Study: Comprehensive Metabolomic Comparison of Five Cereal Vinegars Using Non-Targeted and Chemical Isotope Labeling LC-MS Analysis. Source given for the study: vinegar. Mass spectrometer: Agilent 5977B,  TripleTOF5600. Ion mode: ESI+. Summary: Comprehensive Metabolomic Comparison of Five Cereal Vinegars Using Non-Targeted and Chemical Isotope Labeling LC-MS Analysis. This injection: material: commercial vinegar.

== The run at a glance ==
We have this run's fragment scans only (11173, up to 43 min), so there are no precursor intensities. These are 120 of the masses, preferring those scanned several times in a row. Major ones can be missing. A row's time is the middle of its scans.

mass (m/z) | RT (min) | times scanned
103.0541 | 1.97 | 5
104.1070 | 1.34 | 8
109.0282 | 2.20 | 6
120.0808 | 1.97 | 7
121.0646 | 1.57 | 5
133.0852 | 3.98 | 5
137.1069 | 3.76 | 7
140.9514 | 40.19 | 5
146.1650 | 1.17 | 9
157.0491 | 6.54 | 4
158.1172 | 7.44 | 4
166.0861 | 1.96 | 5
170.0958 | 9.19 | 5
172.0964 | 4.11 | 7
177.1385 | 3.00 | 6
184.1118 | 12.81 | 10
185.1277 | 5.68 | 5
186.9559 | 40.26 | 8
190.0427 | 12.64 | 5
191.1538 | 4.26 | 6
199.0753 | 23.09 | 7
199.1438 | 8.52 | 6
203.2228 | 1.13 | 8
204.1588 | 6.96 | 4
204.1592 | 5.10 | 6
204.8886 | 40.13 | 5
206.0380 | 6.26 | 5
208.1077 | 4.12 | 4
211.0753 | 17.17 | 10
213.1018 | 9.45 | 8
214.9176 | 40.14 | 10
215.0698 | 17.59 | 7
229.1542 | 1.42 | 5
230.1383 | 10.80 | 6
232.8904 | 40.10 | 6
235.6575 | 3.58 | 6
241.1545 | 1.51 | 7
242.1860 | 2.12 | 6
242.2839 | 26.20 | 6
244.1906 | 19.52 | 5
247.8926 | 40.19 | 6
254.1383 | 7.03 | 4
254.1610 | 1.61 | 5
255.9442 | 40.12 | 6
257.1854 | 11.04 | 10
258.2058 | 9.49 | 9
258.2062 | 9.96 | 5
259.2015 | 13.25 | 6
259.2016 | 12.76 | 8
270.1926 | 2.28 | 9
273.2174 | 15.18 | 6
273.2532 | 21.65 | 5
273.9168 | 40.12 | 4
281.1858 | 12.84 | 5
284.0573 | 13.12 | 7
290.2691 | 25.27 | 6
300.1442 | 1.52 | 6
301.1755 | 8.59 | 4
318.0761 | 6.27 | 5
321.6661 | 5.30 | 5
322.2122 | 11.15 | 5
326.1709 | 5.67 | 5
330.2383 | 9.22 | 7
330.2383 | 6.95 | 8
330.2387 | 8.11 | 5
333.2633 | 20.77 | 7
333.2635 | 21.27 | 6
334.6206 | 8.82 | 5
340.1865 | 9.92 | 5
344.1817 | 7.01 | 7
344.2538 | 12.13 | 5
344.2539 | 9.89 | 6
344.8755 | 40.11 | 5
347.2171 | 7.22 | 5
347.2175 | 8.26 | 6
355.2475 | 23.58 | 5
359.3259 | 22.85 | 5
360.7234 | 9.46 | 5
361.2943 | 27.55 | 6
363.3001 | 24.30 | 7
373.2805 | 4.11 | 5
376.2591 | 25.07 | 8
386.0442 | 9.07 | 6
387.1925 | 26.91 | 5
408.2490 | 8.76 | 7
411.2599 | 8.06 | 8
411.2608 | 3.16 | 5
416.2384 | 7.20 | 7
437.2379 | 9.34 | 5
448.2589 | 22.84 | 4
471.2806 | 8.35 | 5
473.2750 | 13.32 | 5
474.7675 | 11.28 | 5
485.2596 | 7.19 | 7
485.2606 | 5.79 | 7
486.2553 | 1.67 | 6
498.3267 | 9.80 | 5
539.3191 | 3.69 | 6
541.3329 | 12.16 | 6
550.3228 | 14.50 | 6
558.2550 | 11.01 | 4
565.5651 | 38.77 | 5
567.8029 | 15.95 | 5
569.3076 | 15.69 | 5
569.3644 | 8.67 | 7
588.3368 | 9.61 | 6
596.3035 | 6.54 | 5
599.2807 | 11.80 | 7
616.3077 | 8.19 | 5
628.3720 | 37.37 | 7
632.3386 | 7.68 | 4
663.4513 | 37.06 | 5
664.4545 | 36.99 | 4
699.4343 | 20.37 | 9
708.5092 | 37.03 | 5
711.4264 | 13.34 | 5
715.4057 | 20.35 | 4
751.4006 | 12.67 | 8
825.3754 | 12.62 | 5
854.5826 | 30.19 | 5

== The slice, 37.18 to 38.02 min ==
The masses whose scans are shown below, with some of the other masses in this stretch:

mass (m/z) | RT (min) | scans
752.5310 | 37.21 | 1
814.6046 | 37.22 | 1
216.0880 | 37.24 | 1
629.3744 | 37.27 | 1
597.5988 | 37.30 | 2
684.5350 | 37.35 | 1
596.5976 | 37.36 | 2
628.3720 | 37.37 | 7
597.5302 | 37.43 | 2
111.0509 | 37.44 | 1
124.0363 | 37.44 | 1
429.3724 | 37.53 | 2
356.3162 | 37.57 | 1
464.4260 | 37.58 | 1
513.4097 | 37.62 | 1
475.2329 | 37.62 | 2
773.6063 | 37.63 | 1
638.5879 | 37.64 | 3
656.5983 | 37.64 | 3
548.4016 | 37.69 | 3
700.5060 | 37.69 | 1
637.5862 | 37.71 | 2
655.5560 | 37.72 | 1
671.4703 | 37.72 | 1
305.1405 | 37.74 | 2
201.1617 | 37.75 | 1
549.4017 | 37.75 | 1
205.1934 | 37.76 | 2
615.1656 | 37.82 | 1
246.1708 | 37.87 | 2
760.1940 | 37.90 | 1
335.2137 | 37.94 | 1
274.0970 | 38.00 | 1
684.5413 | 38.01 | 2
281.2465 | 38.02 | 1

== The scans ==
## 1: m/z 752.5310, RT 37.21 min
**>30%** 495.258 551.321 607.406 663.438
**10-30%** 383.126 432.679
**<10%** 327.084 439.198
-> Formula candidates: C42H74NO10+ 0.18.

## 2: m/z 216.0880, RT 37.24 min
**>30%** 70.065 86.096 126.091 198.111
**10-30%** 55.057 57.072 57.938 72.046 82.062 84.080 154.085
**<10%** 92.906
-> Low-mass fragments fit 86.096 C5H12N+, 84.080 C5H10N+, 70.065 C4H8N+. Commonly read as 86.096 (leucine or isoleucine immonium), 70.065 (proline immonium), though other structures fit.

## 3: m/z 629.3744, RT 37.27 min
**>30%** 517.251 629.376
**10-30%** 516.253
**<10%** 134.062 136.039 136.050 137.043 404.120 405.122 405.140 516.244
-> Tentative composition C38H50N3O5+. What was isolated is the M+1 isotope of that ion.

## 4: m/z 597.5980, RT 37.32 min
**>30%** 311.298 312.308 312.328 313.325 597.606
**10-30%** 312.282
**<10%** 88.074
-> Ion formula C38H78NO3+; adduct and structure open. What was isolated is the M+1 isotope of that ion.

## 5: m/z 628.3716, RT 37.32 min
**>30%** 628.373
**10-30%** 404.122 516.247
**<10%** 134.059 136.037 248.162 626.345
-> Putatively Bemotrizinol (C38H49N3O5, [M+H]+): CCCCC(CC)COc1ccc(-c2nc(-c3ccc(OC)cc3)nc(-c3ccc(OCC(CC)CCCC)cc3O)n2)c(O)c1.
Peak assignments: m/z 134.059 C8H8NO+; m/z 404.122 C22H18N3O5+; m/z 516.247 C30H34N3O5+; m/z 628.373 precursor

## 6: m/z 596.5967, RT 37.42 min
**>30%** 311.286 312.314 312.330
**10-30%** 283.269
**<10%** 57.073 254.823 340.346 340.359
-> Ion formula C38H78NO3+; adduct and structure open. A better scan would help confirm this.

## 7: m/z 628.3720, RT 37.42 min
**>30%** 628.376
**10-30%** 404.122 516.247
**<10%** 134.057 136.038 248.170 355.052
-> Level 2: Bemotrizinol | C38H49N3O5 | [M+H]+ | CCCCC(CC)COc1ccc(-c2nc(-c3ccc(OC)cc3)nc(-c3ccc(OCC(CC)CCCC)cc3O)n2)c(O)c1.
Peak assignments: m/z 134.057 C3H8N3O3+; m/z 404.122 C22H18N3O5+; m/z 516.247 C30H34N3O5+; m/z 628.376 precursor

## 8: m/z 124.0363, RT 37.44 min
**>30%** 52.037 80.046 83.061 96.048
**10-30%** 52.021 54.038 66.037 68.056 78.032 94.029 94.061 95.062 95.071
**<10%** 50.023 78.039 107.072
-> Losses from the precursor: CO2 to 80.046.

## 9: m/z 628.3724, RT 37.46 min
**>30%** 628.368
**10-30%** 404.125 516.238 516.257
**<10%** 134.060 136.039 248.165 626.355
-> [M+H]+ of C38H49N3O5. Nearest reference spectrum Bemotrizinol, C(CC)(CCCC)COc1ccc(-c2nc(-c3ccc(OC)cc3)nc(-c3ccc(OCC(CC)CCCC)cc3O)n2)c(O)c1; the fit is partial, so an isomer is as likely.
Peak assignments: m/z 134.060 C8H8NO+; m/z 136.039 C7H6NO2+; m/z 248.165 C15H22NO2+; m/z 404.125 C22H18N3O5+; m/z 628.368 precursor

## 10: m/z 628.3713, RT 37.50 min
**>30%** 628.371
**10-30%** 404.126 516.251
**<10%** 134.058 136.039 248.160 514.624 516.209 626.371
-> Neutral formula C38H49N3O5 ([M+H]+); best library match Bemotrizinol, SMILES CCCCC(CC)COc1ccc(-c2nc(-c3ccc(OC)cc3)nc(-c3ccc(OCC(CC)CCCC)cc3O)n2)c(O)c1.
Peak assignments: m/z 136.039 C7H6NO2+; m/z 248.160 C10H22N3O4+; m/z 404.126 C22H18N3O5+; m/z 516.251 C30H34N3O5+; m/z 628.371 precursor

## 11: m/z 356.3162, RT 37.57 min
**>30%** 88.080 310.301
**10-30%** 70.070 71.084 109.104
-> Tentative composition C21H42NO3+.

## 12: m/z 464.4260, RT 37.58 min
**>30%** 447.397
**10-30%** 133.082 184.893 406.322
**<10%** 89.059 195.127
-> Formula candidates: C33H54N+ 0.52.

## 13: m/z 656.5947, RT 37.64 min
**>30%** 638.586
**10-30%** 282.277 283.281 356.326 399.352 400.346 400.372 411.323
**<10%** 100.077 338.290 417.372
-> Formula only (level 4): C43H77NO3, [M+H]+.
Peak assignments: m/z 282.277 C18H36NO+; m/z 399.352 C27H45NO+•; m/z 400.372 C28H48O+•; m/z 417.372 C28H49O2+; m/z 638.586 C43H76NO2+ (H2O lost)

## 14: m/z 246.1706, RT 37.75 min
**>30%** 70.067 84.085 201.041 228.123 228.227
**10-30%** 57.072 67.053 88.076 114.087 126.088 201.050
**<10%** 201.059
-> Tentative composition C12H24NO4+. The call may need more than this one scan.

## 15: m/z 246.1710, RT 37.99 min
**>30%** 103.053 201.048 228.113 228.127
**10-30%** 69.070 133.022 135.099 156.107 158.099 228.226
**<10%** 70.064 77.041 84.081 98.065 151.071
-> Low-mass fragments fit 84.081 C5H10N+, 70.064 C4H8N+, 69.070 C5H9+.

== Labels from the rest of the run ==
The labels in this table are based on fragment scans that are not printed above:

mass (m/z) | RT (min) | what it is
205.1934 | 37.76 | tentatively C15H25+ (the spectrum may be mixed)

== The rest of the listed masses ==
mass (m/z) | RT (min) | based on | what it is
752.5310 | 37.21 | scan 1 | unlabelled
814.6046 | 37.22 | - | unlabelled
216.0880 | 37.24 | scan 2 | unlabelled
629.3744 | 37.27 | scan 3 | perhaps an isotope peak of C38H50N3O5+
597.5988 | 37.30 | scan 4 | perhaps an isotope peak of C38H78NO3+
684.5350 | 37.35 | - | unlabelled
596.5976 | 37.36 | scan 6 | probably C38H78NO3+
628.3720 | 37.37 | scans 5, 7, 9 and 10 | putatively Bemotrizinol, C38H49N3O5 [M+H]+, usually a lab contaminant
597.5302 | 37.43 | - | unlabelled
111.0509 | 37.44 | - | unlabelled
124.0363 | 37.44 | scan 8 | unlabelled
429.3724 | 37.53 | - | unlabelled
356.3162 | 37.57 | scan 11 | tentatively C21H42NO3+
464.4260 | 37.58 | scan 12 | unlabelled
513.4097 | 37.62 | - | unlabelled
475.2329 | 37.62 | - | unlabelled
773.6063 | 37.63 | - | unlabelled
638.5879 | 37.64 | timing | probably [M+H-H2O]+ of the molecule that gives 656.5983 (C43H77NO3)
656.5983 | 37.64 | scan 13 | probably C43H77NO3 [M+H]+
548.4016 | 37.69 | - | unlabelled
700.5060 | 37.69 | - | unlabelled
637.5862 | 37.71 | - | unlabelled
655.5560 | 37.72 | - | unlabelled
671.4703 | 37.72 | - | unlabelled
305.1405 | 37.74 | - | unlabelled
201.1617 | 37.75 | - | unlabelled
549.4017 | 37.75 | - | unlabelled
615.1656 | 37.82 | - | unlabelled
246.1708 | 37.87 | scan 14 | tentatively C12H24NO4+
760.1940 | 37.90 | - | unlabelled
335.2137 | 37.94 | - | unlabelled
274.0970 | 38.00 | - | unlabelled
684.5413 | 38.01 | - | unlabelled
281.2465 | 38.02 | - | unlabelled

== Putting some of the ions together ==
- At 37.64 min, 2 masses probably come from one molecule, C43H77NO3: 656.5983 [M+H]+ and 638.5879 [M+H-H2O]+.